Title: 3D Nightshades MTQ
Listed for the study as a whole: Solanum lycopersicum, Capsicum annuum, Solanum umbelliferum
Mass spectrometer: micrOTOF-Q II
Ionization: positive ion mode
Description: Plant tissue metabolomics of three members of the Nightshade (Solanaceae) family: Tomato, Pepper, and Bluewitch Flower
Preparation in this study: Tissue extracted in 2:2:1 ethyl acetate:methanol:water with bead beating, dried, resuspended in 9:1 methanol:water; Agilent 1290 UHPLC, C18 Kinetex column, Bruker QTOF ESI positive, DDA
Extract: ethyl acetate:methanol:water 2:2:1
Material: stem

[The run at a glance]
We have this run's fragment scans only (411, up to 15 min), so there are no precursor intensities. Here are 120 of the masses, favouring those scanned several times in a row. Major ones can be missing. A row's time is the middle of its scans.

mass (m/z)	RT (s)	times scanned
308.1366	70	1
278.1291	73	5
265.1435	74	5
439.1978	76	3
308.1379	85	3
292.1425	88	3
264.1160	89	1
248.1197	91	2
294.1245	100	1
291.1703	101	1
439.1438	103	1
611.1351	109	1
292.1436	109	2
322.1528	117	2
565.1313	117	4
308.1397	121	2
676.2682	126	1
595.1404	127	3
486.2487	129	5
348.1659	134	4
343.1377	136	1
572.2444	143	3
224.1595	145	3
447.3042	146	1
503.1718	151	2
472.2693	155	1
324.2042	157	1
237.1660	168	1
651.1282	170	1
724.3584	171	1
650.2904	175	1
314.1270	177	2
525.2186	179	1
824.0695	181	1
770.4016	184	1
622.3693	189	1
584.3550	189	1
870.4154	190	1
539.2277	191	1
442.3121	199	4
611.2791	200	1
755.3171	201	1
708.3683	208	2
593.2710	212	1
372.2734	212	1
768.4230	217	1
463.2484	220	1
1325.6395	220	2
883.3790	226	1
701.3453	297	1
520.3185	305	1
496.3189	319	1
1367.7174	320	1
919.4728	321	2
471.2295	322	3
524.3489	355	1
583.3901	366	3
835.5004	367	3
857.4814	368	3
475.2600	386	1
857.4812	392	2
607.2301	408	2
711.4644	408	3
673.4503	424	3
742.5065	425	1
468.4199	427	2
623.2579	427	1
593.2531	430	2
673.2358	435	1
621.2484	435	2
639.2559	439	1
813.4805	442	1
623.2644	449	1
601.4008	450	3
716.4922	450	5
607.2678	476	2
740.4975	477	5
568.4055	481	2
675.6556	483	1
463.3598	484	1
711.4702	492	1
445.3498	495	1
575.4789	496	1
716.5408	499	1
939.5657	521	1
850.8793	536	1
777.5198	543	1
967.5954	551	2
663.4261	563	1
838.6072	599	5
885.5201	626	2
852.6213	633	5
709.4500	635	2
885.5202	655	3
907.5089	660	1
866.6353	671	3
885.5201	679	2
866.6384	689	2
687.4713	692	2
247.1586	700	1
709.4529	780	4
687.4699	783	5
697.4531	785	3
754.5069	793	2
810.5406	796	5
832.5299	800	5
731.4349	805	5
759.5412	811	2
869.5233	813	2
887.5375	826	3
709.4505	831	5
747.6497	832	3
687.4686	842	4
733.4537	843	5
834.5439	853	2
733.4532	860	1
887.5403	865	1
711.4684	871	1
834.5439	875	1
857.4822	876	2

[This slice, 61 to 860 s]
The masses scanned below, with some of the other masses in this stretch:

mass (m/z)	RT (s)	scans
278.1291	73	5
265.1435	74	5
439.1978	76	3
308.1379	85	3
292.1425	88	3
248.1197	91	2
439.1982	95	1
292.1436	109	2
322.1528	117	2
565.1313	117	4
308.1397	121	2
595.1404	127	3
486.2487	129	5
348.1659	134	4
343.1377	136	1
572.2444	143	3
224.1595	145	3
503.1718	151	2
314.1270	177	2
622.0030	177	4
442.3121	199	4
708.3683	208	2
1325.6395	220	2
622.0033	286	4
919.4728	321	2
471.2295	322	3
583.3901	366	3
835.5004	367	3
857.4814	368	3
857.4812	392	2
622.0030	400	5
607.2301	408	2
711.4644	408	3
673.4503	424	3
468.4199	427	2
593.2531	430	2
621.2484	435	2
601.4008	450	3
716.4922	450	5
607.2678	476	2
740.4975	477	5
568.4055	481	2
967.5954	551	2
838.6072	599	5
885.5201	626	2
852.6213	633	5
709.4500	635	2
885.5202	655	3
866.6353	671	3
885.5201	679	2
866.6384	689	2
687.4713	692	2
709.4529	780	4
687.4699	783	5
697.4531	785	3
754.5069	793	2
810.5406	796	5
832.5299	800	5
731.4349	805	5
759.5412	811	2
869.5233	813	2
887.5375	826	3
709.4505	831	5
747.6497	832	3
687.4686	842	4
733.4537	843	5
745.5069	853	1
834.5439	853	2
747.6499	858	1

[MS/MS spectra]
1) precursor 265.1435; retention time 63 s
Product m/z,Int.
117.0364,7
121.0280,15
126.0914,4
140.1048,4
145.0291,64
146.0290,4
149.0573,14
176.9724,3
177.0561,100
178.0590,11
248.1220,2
Ion C15H21O4+, likely [M+H]+ of C15H20O4; structure open. Class: Cinnamic acids and derivatives.
Structure candidates for C15H20O4 [M+H]+, most likely first:
COc1cc(C=CC(=O)OCCC(C)C)ccc1O 0.07
pentyl 3-(4-hydroxy-3-methoxyphenyl)prop-2-enoate, CCCCCOC(=O)C=Cc1ccc(O)c(OC)c1 0.04
CCC(C)COC(=O)C=Cc1ccc(O)c(OC)c1 0.04
other 0.85
Peak formulas, by exact mass:
177.0561 C10H9O3+ (C5H12O lost)
145.0291 C9H5O2+
121.0280 C7H5O2+

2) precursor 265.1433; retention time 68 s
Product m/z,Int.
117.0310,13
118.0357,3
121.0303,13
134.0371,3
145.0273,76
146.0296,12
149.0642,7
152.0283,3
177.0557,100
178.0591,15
Ion C15H21O4+, likely [M+H]+ of C15H20O4; structure open. Class: Cinnamic acids and derivatives.
Structure candidates for C15H20O4 [M+H]+, most likely first:
COc1cc(C=CC(=O)OCCC(C)C)ccc1O 0.07
pentyl 3-(4-hydroxy-3-methoxyphenyl)prop-2-enoate, CCCCCOC(=O)C=Cc1ccc(O)c(OC)c1 0.04
CCC(C)COC(=O)C=Cc1ccc(O)c(OC)c1 0.04
other 0.85
Peak formulas, by exact mass:
177.0557 C10H9O3+ (C5H12O lost)
145.0273 C9H5O2+
121.0303 C7H5O2+

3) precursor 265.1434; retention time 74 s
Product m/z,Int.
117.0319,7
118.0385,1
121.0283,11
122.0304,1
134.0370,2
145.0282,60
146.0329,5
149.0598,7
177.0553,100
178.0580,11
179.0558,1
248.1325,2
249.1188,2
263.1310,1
Ion C15H21O4+, likely [M+H]+ of C15H20O4; structure open. Class: Cinnamic acids and derivatives.
Structure candidates for C15H20O4 [M+H]+, most likely first:
COc1cc(C=CC(=O)OCCC(C)C)ccc1O 0.07
pentyl 3-(4-hydroxy-3-methoxyphenyl)prop-2-enoate, CCCCCOC(=O)C=Cc1ccc(O)c(OC)c1 0.04
CCC(C)COC(=O)C=Cc1ccc(O)c(OC)c1 0.04
other 0.85
Peak formulas, by exact mass:
177.0553 C10H9O3+ (C5H12O lost)
149.0598 C9H9O2+
145.0282 C9H5O2+
121.0283 C7H5O2+
117.0319 C8H5O+

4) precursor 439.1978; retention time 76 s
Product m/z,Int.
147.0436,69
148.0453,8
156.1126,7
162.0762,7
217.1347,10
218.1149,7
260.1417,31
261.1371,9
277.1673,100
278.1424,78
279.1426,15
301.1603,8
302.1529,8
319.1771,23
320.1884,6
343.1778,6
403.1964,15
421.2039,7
Ion C23H27N4O5+, likely [M+H]+ of C23H26N4O5; structure open.
Peak formulas, by exact mass:
343.1778 C18H23N4O3+ (C5H4O2 lost)
279.1426 C13H19N4O3+
218.1149 C8H16N3O4+
217.1347 C13H17N2O+
162.0762 C6H12NO4+
156.1126 C7H14N3O+
147.0436 C9H7O2+

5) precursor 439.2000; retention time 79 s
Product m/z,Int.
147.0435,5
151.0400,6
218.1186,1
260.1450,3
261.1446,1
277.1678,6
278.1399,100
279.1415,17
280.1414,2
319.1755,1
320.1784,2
Ion C23H27N4O5+, likely [M+H]+ of C23H26N4O5; structure open. This scan alone may not settle the call.
Peak formulas, by exact mass:
278.1399 C15H20NO4+
151.0400 C8H7O3+
147.0435 C9H7O2+

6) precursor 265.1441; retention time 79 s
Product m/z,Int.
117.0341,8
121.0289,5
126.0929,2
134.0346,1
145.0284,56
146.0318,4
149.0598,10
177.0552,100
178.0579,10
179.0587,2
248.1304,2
Ion C15H21O4+, likely [M+H]+ of C15H20O4; structure open. Class: Cinnamic acids and derivatives.
Structure candidates for C15H20O4 [M+H]+, most likely first:
CCC(C)COC(=O)C=Cc1ccc(O)c(OC)c1 0.09
COc1cc(C=CC(=O)OCCC(C)C)ccc1O 0.06
pentyl 3-(4-hydroxy-3-methoxyphenyl)prop-2-enoate, CCCCCOC(=O)C=Cc1ccc(O)c(OC)c1 0.03
other 0.82
Peak formulas, by exact mass:
177.0552 C10H9O3+ (C5H12O lost)
149.0598 C9H9O2+
145.0284 C9H5O2+
121.0289 C7H5O2+
117.0341 C8H5O+

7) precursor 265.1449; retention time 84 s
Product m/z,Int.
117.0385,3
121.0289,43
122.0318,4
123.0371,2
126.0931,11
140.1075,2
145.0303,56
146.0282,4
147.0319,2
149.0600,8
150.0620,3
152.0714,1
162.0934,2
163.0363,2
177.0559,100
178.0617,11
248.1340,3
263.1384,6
Ion C15H21O4+, likely [M+H]+ of C15H20O4; structure open. Class: Cinnamic acids and derivatives.
Structure candidates for C15H20O4 [M+H]+, most likely first:
COc1cc(C=CC(=O)OCCC(C)C)ccc1O 0.07
pentyl 3-(4-hydroxy-3-methoxyphenyl)prop-2-enoate, CCCCCOC(=O)C=Cc1ccc(O)c(OC)c1 0.04
CCC(C)COC(=O)C=Cc1ccc(O)c(OC)c1 0.04
other 0.85
Peak formulas, by exact mass:
177.0559 C10H9O3+ (C5H12O lost)
149.0600 C9H9O2+
145.0303 C9H5O2+
121.0289 C7H5O2+

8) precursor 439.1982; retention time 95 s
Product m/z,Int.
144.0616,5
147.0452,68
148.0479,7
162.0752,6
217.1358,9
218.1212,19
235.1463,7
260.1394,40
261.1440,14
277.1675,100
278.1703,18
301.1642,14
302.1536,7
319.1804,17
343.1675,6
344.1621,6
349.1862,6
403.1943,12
Ion C23H27N4O5+, likely [M+H]+ of C23H26N4O5; structure open.
Peak formulas, by exact mass:
344.1621 C18H22N3O4+ (C5H5NO lost)
343.1675 C19H23N2O4+ (C4H4N2O lost)
301.1642 C16H21N4O2+
260.1394 C14H18N3O2+
217.1358 C13H17N2O+
162.0752 C6H12NO4+
147.0452 C9H7O2+

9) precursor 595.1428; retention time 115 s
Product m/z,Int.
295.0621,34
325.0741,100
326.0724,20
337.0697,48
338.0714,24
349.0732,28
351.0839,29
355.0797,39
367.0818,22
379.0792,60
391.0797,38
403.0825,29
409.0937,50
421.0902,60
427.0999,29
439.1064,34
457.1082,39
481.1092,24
Tentative composition C30H27O13+.
Peak formulas, by exact mass:
481.1092 C25H21O10+
457.1082 C23H21O10+
439.1064 C23H19O9+
421.0902 C23H17O8+
391.0797 C22H15O7+
379.0792 C21H15O7+
367.0818 C20H15O7+
355.0797 C19H15O7+
337.0697 C19H13O6+
295.0621 C17H11O5+

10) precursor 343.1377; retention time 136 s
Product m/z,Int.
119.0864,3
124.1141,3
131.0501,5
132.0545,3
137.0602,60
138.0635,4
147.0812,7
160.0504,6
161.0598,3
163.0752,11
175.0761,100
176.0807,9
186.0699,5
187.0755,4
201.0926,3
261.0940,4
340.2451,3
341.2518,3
Ion C16H23O8+, likely [M+H]+ of C16H22O8; structure open.
Peak formulas, by exact mass:
261.0940 C11H17O7+ (C5H6O lost)
175.0761 C11H11O2+
163.0752 C10H11O2+
147.0812 C10H11O+
137.0602 C8H9O2+
131.0501 C9H7O+

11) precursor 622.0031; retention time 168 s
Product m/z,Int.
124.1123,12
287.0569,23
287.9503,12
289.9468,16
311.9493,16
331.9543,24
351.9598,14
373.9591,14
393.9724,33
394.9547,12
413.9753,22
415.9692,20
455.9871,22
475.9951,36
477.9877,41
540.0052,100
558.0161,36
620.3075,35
Likely inorganic or metal-containing ion. This scan alone may not settle the call.

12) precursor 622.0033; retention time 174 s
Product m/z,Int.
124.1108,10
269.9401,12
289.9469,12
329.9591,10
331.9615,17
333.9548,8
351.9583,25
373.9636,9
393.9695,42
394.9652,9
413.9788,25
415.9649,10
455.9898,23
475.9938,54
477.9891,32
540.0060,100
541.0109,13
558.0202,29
Likely inorganic or metal-containing ion. This scan alone may not settle the call.

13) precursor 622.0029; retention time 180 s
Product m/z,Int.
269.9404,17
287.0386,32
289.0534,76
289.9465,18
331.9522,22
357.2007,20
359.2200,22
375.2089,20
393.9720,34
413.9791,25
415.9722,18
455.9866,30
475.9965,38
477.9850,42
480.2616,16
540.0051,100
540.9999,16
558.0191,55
Likely inorganic or metal-containing ion.

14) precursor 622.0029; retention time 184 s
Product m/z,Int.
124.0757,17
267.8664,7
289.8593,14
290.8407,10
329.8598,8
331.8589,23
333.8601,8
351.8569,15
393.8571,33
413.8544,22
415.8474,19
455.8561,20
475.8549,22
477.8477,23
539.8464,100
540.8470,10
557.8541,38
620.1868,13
Likely inorganic or metal-containing ion. This scan alone may not settle the call.

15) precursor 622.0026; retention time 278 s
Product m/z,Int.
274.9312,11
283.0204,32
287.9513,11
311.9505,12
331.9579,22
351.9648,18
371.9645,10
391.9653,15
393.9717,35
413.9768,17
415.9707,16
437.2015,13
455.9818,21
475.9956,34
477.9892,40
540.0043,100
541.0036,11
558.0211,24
Likely inorganic or metal-containing ion. This scan alone may not settle the call.

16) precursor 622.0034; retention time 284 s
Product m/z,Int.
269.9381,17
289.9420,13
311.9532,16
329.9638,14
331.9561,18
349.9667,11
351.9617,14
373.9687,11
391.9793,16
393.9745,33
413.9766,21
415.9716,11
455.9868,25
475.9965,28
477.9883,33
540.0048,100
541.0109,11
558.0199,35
Likely inorganic or metal-containing ion. This scan alone may not settle the call.

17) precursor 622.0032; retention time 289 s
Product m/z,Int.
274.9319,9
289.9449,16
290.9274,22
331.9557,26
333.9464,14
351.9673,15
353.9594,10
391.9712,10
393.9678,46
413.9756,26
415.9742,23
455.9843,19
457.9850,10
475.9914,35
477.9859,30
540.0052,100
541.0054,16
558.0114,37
Likely inorganic or metal-containing ion.

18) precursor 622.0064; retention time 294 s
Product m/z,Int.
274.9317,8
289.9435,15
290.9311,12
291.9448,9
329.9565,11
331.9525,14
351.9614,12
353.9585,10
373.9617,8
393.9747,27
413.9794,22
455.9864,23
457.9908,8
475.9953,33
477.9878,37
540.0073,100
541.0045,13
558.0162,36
Likely inorganic or metal-containing ion. This scan alone may not settle the call.

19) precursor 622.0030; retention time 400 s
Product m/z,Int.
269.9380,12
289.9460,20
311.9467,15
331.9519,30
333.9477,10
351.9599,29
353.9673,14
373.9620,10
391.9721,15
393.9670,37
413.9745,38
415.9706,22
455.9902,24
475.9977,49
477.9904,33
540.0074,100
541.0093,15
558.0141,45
Likely inorganic or metal-containing ion. This scan alone may not settle the call.

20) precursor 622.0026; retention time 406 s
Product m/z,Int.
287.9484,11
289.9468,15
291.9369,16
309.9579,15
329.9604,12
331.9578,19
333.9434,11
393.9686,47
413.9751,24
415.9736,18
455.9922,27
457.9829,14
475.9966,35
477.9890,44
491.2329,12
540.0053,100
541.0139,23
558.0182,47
Likely inorganic or metal-containing ion. This scan alone may not settle the call.

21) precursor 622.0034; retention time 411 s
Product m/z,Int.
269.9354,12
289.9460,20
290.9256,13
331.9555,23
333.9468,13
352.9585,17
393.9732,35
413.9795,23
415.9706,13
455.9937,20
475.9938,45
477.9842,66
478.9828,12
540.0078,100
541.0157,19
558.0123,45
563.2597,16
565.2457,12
Likely inorganic or metal-containing ion.

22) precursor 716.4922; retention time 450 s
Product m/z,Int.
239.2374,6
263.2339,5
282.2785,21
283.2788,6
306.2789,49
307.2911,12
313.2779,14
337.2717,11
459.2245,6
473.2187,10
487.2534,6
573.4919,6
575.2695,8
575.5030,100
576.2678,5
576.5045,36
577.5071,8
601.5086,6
Tentatively the lipid PS 32:1 (C38H72NO10P, [M+H-H2O]+).
Peak formulas, by exact mass:
575.5030 C37H67O4+
573.4919 C37H65O4+
337.2717 C21H37O3+
306.2789 C20H36NO+
282.2785 C18H36NO+
239.2374 C16H31O+

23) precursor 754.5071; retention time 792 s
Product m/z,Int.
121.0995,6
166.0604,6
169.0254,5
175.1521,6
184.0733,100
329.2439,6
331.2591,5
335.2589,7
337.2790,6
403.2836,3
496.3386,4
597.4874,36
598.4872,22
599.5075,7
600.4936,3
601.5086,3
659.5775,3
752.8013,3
Tentatively the lipid PS O-35:5 (C41H72NO9P, [M+H]+).
Peak formulas, by exact mass:
599.5075 C39H67O4+
335.2589 C21H35O3+
329.2439 C22H33O2+
184.0733 C5H15NO4P+
169.0254 C4H10O5P+
121.0995 C9H13+

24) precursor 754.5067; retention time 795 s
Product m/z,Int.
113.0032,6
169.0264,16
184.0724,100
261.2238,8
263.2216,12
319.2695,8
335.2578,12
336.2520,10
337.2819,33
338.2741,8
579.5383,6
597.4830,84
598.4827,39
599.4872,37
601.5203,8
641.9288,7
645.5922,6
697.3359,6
Tentatively the lipid PS O-35:5 (C41H72NO9P, [M+H]+).
Peak formulas, by exact mass:
601.5203 C39H69O4+
579.5383 C37H71O4+
336.2520 C20H34NO3+
335.2578 C21H35O3+
263.2216 C14H31O4+
261.2238 C18H29O+
184.0724 C5H15NO4P+
169.0264 C4H10O5P+

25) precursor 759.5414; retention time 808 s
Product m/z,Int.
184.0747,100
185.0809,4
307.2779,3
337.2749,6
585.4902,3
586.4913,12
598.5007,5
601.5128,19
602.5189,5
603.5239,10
Ion C44H76N2O6P+, likely [M+H]+ of C44H75N2O6P; structure open.

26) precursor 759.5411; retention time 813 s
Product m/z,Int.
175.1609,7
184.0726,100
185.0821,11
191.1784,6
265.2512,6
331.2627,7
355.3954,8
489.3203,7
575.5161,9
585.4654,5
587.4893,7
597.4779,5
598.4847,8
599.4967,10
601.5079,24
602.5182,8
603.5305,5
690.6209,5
Tentatively the lipid SM 39:8;O2 (C44H75N2O6P, [M+H]+).
Peak formulas, by exact mass:
355.3954 C24H51O+
265.2512 C18H33O+
191.1784 C14H23+
184.0726 C5H15NO4P+

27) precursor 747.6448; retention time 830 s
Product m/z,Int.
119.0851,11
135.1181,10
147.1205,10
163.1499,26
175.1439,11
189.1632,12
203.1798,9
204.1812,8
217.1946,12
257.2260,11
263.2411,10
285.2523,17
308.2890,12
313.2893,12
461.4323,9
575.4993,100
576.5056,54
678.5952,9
Tentative composition C47H87O6+.
Peak formulas, by exact mass:
575.4993 C37H67O4+
461.4323 C31H57O2+
313.2893 C23H37+
257.2260 C19H29+
217.1946 C16H25+
203.1798 C15H23+
189.1632 C14H21+
163.1499 C12H19+
135.1181 C10H15+
119.0851 C9H11+

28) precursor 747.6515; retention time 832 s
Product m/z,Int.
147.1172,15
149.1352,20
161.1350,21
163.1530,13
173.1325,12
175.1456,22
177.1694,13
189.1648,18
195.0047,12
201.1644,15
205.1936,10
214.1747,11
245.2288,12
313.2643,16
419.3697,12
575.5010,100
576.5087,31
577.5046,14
Tentative composition C47H87O6+.
Peak formulas, by exact mass:
575.5010 C37H67O4+
419.3697 C24H51O5+
245.2288 C18H29+
205.1936 C15H25+
201.1644 C15H21+
189.1648 C14H21+
173.1325 C13H17+
147.1172 C11H15+

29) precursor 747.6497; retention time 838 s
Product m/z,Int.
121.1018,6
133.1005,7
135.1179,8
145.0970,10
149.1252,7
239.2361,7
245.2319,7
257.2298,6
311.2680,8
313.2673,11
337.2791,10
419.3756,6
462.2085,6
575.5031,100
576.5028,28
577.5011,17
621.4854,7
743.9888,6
Tentative composition C47H87O6+.
Peak formulas, by exact mass:
575.5031 C37H67O4+
419.3756 C24H51O5+
239.2361 C16H31O+
135.1179 C10H15+
133.1005 C10H13+
121.1018 C9H13+

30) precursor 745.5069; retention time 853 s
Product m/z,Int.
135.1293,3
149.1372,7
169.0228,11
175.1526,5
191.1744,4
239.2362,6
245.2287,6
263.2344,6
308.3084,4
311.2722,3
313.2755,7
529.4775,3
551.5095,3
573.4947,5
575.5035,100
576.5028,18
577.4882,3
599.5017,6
Ion C40H74O10P+, likely [M+H]+ of C40H73O10P; structure open. Class: Glycerophospholipids.
Structure candidates for C40H73O10P [M+H]+, most likely first:
CCCCCC=CCC=CCCCCCCCC(=O)OC(COC(=O)CCCCCCCCCCCCCCC)COP(=O)(O)OCC(=O)CO 0.13
other 0.87
Peak formulas, by exact mass:
575.5035 C37H67O4+
313.2755 C19H37O3+
263.2344 C18H31O+
245.2287 C18H29+
239.2362 C16H31O+

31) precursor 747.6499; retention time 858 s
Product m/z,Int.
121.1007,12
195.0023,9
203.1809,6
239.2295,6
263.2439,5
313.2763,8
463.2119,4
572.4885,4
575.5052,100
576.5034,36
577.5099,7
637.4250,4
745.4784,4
Ion C47H87O6+, likely [M+H]+ of C47H86O6; structure open. Class: Glycerolipids.
Peak formulas, by exact mass:
575.5052 C37H67O4+
313.2763 C19H37O3+
203.1809 C15H23+
121.1007 C9H13+

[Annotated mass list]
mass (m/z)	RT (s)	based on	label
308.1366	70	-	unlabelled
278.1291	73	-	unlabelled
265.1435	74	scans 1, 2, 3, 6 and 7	probably C15H20O4 [M+H]+
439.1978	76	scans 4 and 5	probably C23H26N4O5 [M+H]+
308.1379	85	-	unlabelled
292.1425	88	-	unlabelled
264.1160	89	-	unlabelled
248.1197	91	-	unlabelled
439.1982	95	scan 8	probably C23H26N4O5 [M+H]+
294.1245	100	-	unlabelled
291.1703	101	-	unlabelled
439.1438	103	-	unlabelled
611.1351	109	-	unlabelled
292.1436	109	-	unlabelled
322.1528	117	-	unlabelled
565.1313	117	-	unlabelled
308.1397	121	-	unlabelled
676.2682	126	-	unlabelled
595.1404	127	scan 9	tentatively C30H27O13+
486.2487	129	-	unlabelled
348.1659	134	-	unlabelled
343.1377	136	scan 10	probably C16H22O8 [M+H]+
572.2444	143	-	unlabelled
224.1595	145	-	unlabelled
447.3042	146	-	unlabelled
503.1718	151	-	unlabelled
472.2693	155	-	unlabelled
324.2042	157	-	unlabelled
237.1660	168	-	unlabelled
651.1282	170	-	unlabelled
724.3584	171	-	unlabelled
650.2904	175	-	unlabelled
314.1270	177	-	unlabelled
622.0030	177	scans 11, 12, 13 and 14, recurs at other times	probably an inorganic or metal-containing ion (perhaps background, or a peak's tail)
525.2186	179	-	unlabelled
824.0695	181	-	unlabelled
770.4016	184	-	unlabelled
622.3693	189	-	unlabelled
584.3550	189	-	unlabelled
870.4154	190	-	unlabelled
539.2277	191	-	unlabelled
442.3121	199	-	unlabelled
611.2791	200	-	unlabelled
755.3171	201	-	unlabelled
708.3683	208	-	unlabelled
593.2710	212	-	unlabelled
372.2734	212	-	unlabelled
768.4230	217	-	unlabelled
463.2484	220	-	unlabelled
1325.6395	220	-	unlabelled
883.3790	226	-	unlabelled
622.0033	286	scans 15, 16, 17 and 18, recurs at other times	probably an inorganic or metal-containing ion (perhaps background, or a peak's tail)
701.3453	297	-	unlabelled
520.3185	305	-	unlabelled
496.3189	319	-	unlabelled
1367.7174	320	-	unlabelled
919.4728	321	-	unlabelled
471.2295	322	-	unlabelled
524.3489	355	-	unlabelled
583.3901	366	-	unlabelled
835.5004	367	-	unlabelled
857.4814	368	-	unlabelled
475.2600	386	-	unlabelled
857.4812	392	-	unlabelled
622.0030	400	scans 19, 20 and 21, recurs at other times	probably an inorganic or metal-containing ion (perhaps background, or a peak's tail)
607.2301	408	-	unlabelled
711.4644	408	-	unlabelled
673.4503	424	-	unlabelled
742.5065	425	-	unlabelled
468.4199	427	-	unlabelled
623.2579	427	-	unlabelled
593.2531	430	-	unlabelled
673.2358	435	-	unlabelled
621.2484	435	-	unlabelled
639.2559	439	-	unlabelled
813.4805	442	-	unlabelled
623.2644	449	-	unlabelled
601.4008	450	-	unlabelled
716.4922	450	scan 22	tentatively PS 32:1, C38H72NO10P [M+H-H2O]+
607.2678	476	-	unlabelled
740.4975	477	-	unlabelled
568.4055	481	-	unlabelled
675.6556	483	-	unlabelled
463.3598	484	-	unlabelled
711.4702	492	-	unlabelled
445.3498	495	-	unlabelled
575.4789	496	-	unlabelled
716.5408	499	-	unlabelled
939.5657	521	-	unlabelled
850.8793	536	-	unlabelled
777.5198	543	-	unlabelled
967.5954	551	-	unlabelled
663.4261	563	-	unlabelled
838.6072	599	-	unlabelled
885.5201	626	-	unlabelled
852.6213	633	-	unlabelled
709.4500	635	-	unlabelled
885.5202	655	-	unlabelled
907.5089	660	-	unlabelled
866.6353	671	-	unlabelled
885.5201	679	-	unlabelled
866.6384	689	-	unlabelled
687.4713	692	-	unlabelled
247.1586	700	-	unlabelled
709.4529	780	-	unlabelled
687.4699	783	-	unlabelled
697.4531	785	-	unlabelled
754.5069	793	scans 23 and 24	tentatively PS O-35:5, C41H72NO9P [M+H]+
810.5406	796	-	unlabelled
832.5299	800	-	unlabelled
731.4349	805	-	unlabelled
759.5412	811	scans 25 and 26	tentatively SM 39:8;O2, C44H75N2O6P [M+H]+
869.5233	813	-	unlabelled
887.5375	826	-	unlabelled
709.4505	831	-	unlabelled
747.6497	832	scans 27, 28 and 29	tentatively C47H87O6+
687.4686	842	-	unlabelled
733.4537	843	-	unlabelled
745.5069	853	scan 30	probably C40H73O10P [M+H]+
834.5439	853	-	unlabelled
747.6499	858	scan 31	probably C47H86O6 [M+H]+
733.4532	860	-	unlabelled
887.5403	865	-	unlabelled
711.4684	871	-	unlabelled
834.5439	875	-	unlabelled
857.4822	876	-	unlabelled